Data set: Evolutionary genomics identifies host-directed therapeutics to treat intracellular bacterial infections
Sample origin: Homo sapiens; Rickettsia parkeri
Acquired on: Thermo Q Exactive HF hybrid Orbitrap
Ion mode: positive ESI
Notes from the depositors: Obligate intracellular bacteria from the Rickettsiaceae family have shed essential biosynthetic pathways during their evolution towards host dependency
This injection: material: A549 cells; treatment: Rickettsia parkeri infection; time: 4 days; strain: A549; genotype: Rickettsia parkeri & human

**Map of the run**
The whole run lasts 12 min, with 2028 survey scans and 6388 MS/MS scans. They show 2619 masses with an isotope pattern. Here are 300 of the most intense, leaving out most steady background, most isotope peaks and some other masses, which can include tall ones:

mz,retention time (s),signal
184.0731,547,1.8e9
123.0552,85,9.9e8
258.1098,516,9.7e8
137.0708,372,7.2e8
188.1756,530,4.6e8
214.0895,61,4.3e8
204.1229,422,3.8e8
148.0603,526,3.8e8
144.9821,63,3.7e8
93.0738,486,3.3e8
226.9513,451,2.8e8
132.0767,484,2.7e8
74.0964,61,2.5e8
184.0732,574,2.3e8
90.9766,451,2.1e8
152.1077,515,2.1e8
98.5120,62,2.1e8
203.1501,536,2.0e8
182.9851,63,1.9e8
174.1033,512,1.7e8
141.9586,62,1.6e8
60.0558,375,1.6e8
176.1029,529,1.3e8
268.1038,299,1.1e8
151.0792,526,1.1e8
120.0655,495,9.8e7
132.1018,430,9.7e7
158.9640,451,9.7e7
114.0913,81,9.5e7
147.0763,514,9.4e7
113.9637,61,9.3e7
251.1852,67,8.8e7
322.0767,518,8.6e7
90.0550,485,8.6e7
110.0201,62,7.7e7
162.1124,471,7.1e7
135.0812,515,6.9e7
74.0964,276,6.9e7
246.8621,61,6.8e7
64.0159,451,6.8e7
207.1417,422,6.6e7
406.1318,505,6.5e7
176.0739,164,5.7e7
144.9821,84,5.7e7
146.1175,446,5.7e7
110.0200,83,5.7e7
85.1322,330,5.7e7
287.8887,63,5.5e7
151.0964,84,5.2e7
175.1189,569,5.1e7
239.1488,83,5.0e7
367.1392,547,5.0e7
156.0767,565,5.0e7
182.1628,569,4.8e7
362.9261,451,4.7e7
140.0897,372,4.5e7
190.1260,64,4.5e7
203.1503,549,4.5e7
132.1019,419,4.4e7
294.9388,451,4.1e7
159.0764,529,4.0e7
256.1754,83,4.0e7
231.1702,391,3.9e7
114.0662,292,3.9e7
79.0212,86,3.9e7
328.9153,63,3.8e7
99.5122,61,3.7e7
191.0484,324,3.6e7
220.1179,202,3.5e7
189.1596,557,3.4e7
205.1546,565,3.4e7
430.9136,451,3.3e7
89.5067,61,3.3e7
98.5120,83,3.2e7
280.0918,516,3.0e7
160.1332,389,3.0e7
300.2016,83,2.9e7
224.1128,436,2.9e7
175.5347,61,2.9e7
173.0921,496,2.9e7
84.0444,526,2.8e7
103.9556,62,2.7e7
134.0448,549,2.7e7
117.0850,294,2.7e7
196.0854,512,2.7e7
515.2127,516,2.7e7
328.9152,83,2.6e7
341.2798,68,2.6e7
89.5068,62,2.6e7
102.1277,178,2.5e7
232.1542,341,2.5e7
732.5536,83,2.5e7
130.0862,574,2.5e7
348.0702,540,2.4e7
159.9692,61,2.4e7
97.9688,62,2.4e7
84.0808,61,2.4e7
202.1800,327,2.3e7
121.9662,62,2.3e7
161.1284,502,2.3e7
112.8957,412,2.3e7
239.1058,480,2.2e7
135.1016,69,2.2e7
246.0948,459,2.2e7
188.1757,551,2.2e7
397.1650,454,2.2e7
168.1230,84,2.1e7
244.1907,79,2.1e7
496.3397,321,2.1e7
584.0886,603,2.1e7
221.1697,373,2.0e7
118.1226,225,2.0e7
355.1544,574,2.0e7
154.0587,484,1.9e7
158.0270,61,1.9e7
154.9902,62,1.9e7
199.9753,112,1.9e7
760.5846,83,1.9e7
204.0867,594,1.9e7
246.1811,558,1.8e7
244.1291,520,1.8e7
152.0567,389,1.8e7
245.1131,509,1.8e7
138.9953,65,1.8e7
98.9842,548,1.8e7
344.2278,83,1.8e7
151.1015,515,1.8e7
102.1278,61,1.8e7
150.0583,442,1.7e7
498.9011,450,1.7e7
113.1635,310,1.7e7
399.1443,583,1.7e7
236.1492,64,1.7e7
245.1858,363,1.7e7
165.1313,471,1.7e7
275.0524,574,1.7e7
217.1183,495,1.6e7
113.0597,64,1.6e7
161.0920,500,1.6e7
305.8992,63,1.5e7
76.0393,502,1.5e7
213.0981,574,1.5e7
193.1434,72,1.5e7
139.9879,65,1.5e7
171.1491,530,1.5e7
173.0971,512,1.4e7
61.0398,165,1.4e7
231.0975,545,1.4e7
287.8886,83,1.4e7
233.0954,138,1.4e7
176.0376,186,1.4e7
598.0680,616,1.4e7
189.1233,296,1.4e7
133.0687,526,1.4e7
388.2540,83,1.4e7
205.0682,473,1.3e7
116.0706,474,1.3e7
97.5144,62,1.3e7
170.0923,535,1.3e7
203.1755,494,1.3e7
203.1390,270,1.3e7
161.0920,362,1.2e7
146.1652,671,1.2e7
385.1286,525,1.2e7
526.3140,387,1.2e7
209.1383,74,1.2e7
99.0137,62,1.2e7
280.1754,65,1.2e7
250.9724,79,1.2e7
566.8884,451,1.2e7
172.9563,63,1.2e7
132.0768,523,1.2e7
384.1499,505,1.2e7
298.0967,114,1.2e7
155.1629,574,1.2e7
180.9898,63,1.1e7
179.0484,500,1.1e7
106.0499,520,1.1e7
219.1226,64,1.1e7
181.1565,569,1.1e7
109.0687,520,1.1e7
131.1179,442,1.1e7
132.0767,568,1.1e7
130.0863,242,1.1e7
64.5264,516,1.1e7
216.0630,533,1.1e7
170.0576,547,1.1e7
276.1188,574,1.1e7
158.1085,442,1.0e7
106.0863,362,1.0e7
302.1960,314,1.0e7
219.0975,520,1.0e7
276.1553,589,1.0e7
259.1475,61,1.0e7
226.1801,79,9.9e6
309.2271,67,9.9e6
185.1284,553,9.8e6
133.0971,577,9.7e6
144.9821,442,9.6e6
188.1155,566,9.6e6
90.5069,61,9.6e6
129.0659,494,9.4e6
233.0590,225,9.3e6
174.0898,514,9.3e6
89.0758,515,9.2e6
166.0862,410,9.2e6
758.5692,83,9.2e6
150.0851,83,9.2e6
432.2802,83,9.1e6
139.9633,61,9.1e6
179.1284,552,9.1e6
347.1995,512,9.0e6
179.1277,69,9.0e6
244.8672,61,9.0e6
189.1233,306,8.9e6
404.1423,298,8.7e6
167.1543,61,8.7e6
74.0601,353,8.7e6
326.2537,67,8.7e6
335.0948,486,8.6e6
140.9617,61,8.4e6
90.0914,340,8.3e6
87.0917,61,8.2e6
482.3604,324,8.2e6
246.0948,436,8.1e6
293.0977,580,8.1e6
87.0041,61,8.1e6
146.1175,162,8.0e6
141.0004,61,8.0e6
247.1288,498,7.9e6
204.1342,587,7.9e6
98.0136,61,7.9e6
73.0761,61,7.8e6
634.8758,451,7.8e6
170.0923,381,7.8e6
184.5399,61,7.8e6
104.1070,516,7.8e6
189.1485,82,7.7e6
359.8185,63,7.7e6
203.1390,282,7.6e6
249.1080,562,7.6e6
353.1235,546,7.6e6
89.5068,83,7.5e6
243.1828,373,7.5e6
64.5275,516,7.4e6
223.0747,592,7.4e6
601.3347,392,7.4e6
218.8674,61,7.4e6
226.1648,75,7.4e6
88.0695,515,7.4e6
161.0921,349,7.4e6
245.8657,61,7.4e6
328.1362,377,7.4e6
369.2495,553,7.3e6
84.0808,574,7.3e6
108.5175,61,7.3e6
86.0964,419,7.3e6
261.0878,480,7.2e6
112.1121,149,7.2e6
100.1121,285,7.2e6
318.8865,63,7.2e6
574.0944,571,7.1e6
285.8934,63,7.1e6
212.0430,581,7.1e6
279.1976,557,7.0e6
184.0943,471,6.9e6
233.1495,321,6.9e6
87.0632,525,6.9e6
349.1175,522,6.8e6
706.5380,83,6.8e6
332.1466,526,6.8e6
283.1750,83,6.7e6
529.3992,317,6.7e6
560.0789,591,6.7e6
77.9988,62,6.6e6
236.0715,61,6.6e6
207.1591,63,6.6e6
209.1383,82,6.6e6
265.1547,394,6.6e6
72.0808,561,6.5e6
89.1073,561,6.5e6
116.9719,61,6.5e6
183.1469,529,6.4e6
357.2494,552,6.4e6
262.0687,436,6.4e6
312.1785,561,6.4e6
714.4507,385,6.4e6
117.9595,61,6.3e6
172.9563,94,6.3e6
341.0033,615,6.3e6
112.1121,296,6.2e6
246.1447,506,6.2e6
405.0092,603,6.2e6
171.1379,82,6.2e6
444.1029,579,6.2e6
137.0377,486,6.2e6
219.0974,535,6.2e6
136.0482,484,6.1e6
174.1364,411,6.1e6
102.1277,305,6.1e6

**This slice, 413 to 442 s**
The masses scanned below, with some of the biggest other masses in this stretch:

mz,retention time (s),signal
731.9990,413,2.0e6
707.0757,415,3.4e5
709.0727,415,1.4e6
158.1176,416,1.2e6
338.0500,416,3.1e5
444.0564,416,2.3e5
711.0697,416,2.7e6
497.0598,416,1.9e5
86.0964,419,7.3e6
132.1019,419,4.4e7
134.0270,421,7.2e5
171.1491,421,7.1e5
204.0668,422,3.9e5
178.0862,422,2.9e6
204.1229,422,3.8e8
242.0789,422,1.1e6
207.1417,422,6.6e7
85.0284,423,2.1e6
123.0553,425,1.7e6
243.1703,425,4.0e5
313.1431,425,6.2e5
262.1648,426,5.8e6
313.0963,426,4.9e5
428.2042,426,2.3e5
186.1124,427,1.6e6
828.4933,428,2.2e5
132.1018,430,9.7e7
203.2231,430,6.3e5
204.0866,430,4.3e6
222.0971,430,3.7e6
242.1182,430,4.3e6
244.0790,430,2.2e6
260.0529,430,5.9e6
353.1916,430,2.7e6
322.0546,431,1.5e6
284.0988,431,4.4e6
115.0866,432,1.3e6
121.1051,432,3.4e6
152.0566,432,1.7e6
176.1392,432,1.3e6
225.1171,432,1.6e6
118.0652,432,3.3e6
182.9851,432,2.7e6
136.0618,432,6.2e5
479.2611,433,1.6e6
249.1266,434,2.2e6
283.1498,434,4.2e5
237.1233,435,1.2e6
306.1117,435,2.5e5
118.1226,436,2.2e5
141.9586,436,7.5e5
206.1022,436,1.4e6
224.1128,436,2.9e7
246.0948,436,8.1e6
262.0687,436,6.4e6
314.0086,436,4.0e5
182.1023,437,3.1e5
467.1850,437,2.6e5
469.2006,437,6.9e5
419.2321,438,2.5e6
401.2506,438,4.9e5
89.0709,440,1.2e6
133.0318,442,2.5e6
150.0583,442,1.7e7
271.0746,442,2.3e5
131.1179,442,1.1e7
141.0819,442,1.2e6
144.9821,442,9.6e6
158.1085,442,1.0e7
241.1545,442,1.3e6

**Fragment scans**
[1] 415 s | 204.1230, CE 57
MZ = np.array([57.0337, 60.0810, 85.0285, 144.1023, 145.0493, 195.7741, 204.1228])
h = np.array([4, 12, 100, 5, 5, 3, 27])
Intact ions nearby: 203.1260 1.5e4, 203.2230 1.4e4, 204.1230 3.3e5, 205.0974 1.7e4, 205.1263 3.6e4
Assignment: Neutral formula C9H17NO4 ([M+H]+); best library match Acetylcarnitine, SMILES CC(=O)OC(CC(=O)[O-])C[N+](C)(C)C. Shorthand CAR 2:0. A positional isomer or stereoisomer could give the same spectrum.
Annotated peaks: 57.0337: C3H5O+; 60.0810: C3H10N+ protonated trimethylamine; 85.0285: C4H5O2+ acylcarnitine marker; 144.1023: C7H14NO2+; 145.0493: C6H9O4+; 204.1228: C9H18NO4+ (precursor)

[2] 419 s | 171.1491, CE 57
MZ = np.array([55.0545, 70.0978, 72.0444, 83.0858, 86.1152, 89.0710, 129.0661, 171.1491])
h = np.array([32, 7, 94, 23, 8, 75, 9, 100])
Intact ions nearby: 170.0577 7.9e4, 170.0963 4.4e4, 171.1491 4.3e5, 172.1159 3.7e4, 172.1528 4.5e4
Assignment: Ion C9H19N2O+, likely [M+H]+ of C9H18N2O; structure open. Confidence 0.89.
Structure candidates for C9H18N2O [M+H]+, most likely first: 28% 3-Cyclohexyl-1,1-dimethylurea, CN(C)C(=O)NC1CCCCC1; 72% other
Annotated peaks: 55.0545: C4H7+; 72.0444: C3H6NO+; 83.0858: C6H11+; 89.0710: C3H9N2O+; 171.1491: C9H19N2O+ (precursor)

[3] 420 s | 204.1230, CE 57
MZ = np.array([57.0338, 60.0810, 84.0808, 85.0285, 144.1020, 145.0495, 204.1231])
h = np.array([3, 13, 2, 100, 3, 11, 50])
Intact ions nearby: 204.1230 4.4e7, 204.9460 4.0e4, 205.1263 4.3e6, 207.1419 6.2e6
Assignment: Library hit: Acetylcarnitine; C9H17NO4; [M+H]+; CC(=O)OC(CC(=O)[O-])C[N+](C)(C)C.
Annotated peaks: 57.0338: C3H5O+; 60.0810: C3H10N+ protonated trimethylamine; 84.0808: C5H10N+; 85.0285: C4H5O2+ acylcarnitine marker; 144.1020: C7H14NO2+; 145.0495: C6H9O4+; 204.1231: C9H18NO4+ (precursor)

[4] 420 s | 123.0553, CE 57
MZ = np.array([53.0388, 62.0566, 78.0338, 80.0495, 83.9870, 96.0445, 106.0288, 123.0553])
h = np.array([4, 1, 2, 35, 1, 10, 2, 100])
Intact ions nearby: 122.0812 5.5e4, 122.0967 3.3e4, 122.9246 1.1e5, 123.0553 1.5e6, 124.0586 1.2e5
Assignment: Putatively Nicotinamide (C6H6N2O, [M+H]+): NC(=O)c1cccnc1 A positional isomer or stereoisomer could give the same spectrum.
Annotated peaks: 53.0388: C4H5+; 78.0338: C5H4N+; 80.0495: C5H6N+; 96.0445: C5H6NO+; 106.0288: C6H4NO+; 123.0553: C6H7N2O+ (precursor)

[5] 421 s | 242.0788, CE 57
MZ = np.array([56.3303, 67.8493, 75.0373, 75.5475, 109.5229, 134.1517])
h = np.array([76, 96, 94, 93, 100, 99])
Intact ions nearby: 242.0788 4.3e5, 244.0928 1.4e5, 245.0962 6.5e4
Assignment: Appears at about the same time as scan 1, and the two masses fit one molecule, C9H17NO4, as [M+H]+ there and [M+K]+ here. The ion is then C9H17KNO4+.

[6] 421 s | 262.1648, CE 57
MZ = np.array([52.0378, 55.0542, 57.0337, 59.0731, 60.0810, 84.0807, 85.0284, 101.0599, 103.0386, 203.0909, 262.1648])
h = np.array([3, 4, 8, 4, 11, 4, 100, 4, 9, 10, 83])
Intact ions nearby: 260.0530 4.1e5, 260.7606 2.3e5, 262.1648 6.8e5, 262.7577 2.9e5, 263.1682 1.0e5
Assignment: Fragments are those of a acylcarnitine. Mass fits CAR 5:0;O, C12H23NO5, as [M+H]+.
Annotated peaks: 57.0337: C3H5O+; 60.0810: C3H10N+; 85.0284: C4H5O2+; 101.0599: C5H9O2+; 103.0386: C4H7O3+; 203.0909: C9H15O5+; 262.1648: C12H24NO5+ (precursor)

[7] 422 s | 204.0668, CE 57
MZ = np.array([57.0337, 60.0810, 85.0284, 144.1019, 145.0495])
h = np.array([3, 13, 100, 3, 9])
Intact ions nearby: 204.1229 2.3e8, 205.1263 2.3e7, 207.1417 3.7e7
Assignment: Small ions: 85.0284 C4H5O2+. The spectrum may be mixed.

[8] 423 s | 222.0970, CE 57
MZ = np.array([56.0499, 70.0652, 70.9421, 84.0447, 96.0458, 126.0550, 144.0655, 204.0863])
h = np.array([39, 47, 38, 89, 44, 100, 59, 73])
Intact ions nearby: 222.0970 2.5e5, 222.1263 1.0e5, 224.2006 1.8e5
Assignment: Ion C8H16NO6+, likely [M+H]+ of C8H15NO6; structure open. Confidence 0.98. Class: Organooxygen compounds.
Structure candidates for C8H15NO6 [M+H]+, most likely first: 9% N-Acetyl-D-Mannosamine, CC(=O)NC(C=O)C(O)C(O)C(O)CO; 7% N-acetylglucosamine, CC(=O)NC1C(O)OC(CO)C(O)C1O; 84% other
Annotated peaks: 56.0499: C3H6N+; 70.0652: C4H8N+; 84.0447: C4H6NO+; 126.0550: C6H8NO2+; 144.0655: C6H10NO3+; 204.0863: C8H14NO5+

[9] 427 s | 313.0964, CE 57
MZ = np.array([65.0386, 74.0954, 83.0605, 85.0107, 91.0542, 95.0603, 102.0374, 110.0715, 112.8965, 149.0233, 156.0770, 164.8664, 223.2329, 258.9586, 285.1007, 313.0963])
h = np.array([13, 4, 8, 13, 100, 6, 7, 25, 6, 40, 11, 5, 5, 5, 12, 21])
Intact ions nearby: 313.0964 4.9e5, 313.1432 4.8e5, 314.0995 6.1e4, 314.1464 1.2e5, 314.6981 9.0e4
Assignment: Ranked ion formulas (unconfirmed): C12H17N4O4S+, score 0.87. If right, neutral C12H16N4O4S, [M+H]+. If C12H17N4O4S+: fragments: 285.1007 C11H17N4O3S+, 156.0770 C6H10N3O2+, 149.0233 C8H5O3+, 110.0715 C5H8N3+, 102.0374 C4H8NS+, 95.0603 C5H7N2+, 91.0542 C7H7+, 85.0107 C4H5S+, 83.0605 C4H7N2+, 65.0386 C5H5+. The spectrum may be mixed.

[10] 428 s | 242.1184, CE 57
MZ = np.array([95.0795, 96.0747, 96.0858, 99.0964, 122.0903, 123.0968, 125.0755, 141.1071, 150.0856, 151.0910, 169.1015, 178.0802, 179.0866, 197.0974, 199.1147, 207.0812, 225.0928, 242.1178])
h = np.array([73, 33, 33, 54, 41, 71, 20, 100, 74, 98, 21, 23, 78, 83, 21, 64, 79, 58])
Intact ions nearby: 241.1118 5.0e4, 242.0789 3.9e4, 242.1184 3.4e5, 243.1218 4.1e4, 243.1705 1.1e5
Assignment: Neutral losses: NH3 to 225.0928, H2O + NH3 to 207.0812, CH3NO to 197.0974. Small ions: 169.1015 C13H13+.

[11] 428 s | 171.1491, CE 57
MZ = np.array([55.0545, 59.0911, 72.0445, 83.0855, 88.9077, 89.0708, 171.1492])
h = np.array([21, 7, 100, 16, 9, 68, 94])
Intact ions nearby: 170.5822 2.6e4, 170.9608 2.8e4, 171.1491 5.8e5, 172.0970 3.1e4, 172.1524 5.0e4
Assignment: [M+H]+ of C9H18N2O, probably 3-Cyclohexyl-1,1-dimethylurea, CN(C)C(=O)NC1CCCCC1. Confidence 0.71.
Structure candidates for C9H18N2O [M+H]+, most likely first: 71% 3-Cyclohexyl-1,1-dimethylurea, CN(C)C(=O)NC1CCCCC1; 29% other
Annotated peaks: 55.0545: C4H7+; 72.0445: C3H6NO+; 83.0855: C6H11+ from *C1CCCCC1; 89.0708: C3H9N2O+; 171.1492: C9H19N2O+ (precursor)

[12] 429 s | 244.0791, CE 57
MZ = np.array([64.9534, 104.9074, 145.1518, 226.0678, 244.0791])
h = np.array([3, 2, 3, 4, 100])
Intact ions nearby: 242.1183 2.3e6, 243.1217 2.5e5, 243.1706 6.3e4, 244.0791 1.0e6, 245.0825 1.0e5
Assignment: Comes out with scan 8, and together they fit one molecule, C8H15NO6, as [M+H]+ there and [M+Na]+ here. The ion is then C8H15NNaO6+.

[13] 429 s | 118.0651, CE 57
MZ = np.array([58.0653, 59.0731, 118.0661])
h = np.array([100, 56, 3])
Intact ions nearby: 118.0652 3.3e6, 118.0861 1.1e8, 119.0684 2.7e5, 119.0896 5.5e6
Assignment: The ion is C8H8N+. The spectrum may be mixed.

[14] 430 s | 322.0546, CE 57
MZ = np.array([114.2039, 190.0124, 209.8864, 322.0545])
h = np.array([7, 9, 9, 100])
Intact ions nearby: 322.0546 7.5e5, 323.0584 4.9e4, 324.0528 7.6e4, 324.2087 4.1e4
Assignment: The ion is C10H13KN5O5+. This ion alone may not settle the call.

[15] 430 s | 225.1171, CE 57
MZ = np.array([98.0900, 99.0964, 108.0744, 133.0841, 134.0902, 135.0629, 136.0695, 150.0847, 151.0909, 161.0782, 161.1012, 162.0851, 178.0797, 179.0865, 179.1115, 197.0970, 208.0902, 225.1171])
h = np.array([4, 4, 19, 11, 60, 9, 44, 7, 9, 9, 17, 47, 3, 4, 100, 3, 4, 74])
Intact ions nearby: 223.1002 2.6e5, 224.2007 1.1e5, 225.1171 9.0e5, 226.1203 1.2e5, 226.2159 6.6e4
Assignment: Neutral losses: CH2O2 to 179.1115, CH2O2 + H2O to 161.1012.

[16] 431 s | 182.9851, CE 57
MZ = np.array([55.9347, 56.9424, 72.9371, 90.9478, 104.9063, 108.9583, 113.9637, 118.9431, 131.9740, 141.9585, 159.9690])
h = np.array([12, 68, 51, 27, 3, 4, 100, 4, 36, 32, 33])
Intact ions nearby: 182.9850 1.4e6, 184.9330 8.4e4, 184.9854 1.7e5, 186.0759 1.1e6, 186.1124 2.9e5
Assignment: Likely inorganic or metal-containing ion. Confidence 0.80.

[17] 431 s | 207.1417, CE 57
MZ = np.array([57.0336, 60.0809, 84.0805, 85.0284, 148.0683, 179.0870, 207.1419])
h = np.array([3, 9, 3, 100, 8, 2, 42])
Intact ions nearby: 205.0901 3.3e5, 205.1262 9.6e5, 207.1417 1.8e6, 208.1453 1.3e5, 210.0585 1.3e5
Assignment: Ranked ion formulas (unconfirmed): C10H23O2S+, score 0.11.

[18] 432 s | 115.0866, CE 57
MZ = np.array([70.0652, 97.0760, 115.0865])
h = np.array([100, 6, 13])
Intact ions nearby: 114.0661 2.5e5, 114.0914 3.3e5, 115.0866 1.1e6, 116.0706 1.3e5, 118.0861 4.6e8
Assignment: The ion is C5H11N2O+. Confidence 1.00.
Annotated peaks: 70.0652: C4H8N+; 97.0760: C5H9N2+; 115.0865: C5H11N2O+ (precursor)

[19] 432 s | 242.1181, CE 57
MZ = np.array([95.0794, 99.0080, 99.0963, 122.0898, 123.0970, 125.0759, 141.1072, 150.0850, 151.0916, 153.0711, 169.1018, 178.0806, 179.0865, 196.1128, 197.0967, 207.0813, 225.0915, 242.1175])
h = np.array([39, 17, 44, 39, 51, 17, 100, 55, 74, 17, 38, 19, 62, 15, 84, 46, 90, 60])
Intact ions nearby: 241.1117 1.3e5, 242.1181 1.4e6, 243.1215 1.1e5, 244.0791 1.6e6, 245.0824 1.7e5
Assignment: Neutral losses: NH3 to 225.0915, H2O + NH3 to 207.0813, CH3NO to 197.0967, CH2O2 to 196.1128.

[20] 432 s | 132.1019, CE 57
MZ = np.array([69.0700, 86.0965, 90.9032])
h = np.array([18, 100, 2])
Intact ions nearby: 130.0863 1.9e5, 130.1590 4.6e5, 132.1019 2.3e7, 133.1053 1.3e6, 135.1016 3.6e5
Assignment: Ion C6H14NO2+, likely [M+H]+ of C6H13NO2; structure open. Confidence 0.86. Class: Carboxylic acids and derivatives.
Structure candidates for C6H13NO2 [M+H]+, most likely first: 29% Isoleucine, CCC(C)C(N)C(=O)O; 9% Leucine, CC(C)CC(N)C(=O)O; 6% Norleucine, CCCCC(N)C(=O)O; 56% other
Annotated peaks: 69.0700: C5H9+; 86.0965: C5H12N+

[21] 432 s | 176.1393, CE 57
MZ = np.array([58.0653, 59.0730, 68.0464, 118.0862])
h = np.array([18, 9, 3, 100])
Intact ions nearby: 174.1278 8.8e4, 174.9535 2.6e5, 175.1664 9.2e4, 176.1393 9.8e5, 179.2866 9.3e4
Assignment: Tentative composition C7H18N3O2+. Confidence 0.84.
Annotated peaks: 58.0653: C3H8N+; 118.0862: C5H12NO2+

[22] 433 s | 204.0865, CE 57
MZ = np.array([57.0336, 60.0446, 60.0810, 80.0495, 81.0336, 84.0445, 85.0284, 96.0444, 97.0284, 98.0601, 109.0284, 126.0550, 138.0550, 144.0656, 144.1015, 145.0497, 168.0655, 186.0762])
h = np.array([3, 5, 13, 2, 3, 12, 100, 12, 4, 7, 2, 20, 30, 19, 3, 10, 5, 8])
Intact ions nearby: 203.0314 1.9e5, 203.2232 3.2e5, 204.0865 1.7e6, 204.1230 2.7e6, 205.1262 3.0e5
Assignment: Comes out with scan 8, which has this ion among its fragments, so it may be a piece broken off in the ion source. Without that clue: [M+H-H2O]+ of C8H15NO6; best candidate, uncertain: N-acetylglucosamine, CC(=O)NC1C(O)OC(CO)C(O)C1O. Confidence 0.57. The spectrum may be mixed.
Structure candidates, most likely first: 57% N-acetylglucosamine, CC(=O)NC1C(O)OC(CO)C(O)C1O as [M+H-H2O]+; 9% N-Acetyl-glucopyranosylamine, CC(=O)NC1OC(CO)C(O)C(O)C1O as [M+H-H2O]+; 3% CC1=NC2C(O1)OC(CO)C(O)C2O as [M+H]+; 31% other
Annotated peaks: 60.0446: C2H6NO+; 60.0810: C3H10N+; 84.0445: C4H6NO+; 85.0284: C4H5O2+; 96.0444: C5H6NO+; 97.0284: C5H5O2+; 98.0601: C5H8NO+; 126.0550: C6H8NO2+; 138.0550: C7H8NO2+; 144.0656: C6H10NO3+; 145.0497: C6H9O4+; 168.0655: C8H10NO3+; 186.0762: C8H12NO4+

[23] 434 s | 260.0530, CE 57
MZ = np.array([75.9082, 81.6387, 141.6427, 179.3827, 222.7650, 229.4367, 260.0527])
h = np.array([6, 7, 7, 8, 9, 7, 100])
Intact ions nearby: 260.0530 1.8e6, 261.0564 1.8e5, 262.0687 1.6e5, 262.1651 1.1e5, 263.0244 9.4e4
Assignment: Comes out with scan 8, and the two masses fit one molecule, C8H15NO6, as [M+H]+ there and [M+K]+ here. That would make the ion C8H15KNO6+.

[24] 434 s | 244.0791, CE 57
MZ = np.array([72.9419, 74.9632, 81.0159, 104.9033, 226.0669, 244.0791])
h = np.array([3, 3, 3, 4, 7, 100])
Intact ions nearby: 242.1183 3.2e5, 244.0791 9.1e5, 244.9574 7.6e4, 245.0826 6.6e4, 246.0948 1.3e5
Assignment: Comes out with scan 8, and the two masses fit one molecule, C8H15NO6, as [M+H]+ there and [M+Na]+ here. So this ion is probably C8H15NNaO6+.

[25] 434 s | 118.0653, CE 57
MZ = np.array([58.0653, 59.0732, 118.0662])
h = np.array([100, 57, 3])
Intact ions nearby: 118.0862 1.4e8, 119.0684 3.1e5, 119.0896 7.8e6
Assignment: The ion is C8H8N+. The spectrum may be mixed.

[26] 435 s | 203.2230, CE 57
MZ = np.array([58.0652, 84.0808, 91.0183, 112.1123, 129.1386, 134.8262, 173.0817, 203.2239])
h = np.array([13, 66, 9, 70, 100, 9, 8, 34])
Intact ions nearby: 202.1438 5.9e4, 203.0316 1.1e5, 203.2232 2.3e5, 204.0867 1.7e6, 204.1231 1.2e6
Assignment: [M+H]+ of C10H26N4; best candidate, uncertain: Spermine, NCCCNCCCCNCCCN. Confidence 0.68.
Structure candidates for C10H26N4 [M+H]+, most likely first: 68% Spermine, NCCCNCCCCNCCCN; 32% other
Annotated peaks: 58.0652: C3H8N+; 84.0808: C5H10N+; 129.1386: C7H17N2+; 203.2239: C10H27N4+ (precursor)

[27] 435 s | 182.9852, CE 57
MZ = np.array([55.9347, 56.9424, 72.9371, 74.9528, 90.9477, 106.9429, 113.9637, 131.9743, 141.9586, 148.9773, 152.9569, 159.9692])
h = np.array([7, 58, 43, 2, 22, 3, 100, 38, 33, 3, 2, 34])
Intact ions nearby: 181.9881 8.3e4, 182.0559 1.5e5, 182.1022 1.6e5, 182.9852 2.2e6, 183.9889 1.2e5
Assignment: Likely inorganic or metal-containing ion. Confidence 0.80.

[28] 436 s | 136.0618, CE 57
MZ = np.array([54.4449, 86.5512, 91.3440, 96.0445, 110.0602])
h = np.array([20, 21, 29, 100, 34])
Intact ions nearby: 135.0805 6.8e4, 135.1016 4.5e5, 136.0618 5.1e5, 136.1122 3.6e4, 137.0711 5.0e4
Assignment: The ion is C5H6N5+. This scan alone may not settle the call. Some main peaks are unassigned, so the spectrum may be mixed.

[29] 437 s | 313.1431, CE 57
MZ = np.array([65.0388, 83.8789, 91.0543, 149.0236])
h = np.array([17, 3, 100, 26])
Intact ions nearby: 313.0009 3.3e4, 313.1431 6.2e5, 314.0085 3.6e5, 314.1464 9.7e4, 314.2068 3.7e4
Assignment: [M+H]+ of C19H20O4; probably Benzyl butyl phthalate, CCCCOC(=O)c1ccccc1C(=O)OCc1ccccc1 or a near isomer. Confidence 0.85.
Annotated peaks: 65.0388: C5H5+; 91.0543: C7H7+; 149.0236: C8H5O3+

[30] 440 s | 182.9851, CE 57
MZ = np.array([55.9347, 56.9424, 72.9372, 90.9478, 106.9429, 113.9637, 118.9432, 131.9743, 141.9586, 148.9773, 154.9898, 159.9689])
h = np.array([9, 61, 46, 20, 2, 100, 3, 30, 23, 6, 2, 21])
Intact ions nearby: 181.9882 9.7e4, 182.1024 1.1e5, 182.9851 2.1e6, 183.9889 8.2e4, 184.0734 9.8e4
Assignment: Likely inorganic or metal-containing ion. Confidence 0.80.

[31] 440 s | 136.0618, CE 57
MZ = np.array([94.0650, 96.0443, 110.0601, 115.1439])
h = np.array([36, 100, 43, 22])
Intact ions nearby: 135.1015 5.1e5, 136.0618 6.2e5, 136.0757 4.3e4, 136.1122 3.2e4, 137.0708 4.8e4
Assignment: The ion is C5H6N5+. This scan alone may not settle the call.

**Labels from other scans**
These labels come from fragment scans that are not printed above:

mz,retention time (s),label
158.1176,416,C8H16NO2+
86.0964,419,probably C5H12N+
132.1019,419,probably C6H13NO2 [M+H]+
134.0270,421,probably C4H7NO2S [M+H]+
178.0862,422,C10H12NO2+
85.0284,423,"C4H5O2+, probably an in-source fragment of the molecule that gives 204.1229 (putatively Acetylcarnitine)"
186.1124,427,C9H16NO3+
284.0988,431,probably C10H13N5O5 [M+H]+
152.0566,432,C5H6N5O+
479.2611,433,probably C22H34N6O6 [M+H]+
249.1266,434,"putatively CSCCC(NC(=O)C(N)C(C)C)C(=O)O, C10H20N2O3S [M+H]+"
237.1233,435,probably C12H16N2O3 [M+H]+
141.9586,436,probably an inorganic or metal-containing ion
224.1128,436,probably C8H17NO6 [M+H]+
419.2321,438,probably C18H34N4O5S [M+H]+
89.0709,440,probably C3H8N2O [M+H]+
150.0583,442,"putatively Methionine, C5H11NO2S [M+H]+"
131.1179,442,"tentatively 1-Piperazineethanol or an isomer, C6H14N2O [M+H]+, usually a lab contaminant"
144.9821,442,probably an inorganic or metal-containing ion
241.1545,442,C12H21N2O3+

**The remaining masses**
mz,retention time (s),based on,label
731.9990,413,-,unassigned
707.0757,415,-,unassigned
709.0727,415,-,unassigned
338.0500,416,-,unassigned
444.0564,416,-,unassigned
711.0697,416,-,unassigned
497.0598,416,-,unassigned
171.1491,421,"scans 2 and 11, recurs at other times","likely 3-Cyclohexyl-1,1-dimethylurea, C9H18N2O [M+H]+ (perhaps background, or a peak's tail)"
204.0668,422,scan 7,unassigned
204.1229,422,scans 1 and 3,"putatively Acetylcarnitine, C9H17NO4 [M+H]+"
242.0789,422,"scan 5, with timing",probably [M+K]+ of the molecule that gives 204.1229 (putatively Acetylcarnitine)
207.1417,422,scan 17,unassigned
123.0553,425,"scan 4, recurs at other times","putatively Nicotinamide, C6H6N2O [M+H]+ (perhaps background, or a peak's tail)"
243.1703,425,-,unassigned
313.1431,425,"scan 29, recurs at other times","likely Benzyl butyl phthalate or an isomer, C19H20O4 [M+H]+, usually a lab contaminant (perhaps background, or a peak's tail)"
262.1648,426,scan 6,"CAR 5:0;O, C12H23NO5 [M+H]+"
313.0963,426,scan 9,unassigned
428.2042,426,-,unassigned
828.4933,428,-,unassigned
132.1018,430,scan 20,probably C6H13NO2 [M+H]+
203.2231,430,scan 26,"tentatively Spermine, C10H26N4 [M+H]+"
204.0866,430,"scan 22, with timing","tentatively N-acetylglucosamine, C8H15NO6 [M+H-H2O]+ (the spectrum may be mixed), though it may just be an in-source fragment of the molecule that gives 222.0971 (C8H15NO6)"
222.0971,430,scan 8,probably C8H15NO6 [M+H]+
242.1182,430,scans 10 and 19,unassigned
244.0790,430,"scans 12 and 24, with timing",probably [M+Na]+ of the molecule that gives 222.0971 (C8H15NO6)
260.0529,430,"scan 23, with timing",probably [M+K]+ of the molecule that gives 222.0971 (C8H15NO6)
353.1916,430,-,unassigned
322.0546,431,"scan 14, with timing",probably [M+K]+ of the molecule that gives 284.0988 (C10H13N5O5)
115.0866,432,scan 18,C5H11N2O+
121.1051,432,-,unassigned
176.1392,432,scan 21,tentatively C7H18N3O2+
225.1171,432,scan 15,unassigned
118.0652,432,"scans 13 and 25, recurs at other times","probably C8H8N+ (the spectrum may be mixed) (perhaps background, or a peak's tail)"
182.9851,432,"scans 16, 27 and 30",probably an inorganic or metal-containing ion
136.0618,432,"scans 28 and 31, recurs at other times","probably C5H6N5+ (the spectrum may be mixed) (perhaps background, or a peak's tail)"
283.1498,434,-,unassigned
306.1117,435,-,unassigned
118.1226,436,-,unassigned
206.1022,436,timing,probably [M+H-H2O]+ of the molecule that gives 224.1128 (C8H17NO6)
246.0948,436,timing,probably [M+Na]+ of the molecule that gives 224.1128 (C8H17NO6)
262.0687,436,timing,probably [M+K]+ of the molecule that gives 224.1128 (C8H17NO6)
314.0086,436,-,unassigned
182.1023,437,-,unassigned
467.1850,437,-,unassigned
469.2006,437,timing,probably [2M+Na]+ of the molecule that gives 224.1128 (C8H17NO6)
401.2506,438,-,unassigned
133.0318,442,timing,probably [M+H-NH3]+ of the molecule that gives 150.0583 (putatively Methionine)
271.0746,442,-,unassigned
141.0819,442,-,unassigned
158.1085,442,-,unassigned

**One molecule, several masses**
- At 422 s, 3 masses probably come from one molecule, putatively Acetylcarnitine (C9H17NO4): 204.1229 [M+H]+, 242.0789 [M+K]+ and 85.0284 fragment.
- At 430 s, 3 masses probably come from one molecule, C8H15NO6: 222.0971 [M+H]+, 244.0790 [M+Na]+ and 260.0529 [M+K]+.
- At 431 s, 2 masses probably come from one molecule, C10H13N5O5: 284.0988 [M+H]+ and 322.0546 [M+K]+.
- At 436 s, 5 masses probably come from one molecule, C8H17NO6: 224.1128 [M+H]+, 246.0948 [M+Na]+, 262.0687 [M+K]+, 206.1022 [M+H-H2O]+ and 469.2006 [2M+Na]+.
- At 442 s, 2 masses probably come from one molecule, putatively Methionine (C5H11NO2S): 150.0583 [M+H]+ and 133.0318 [M+H-NH3]+.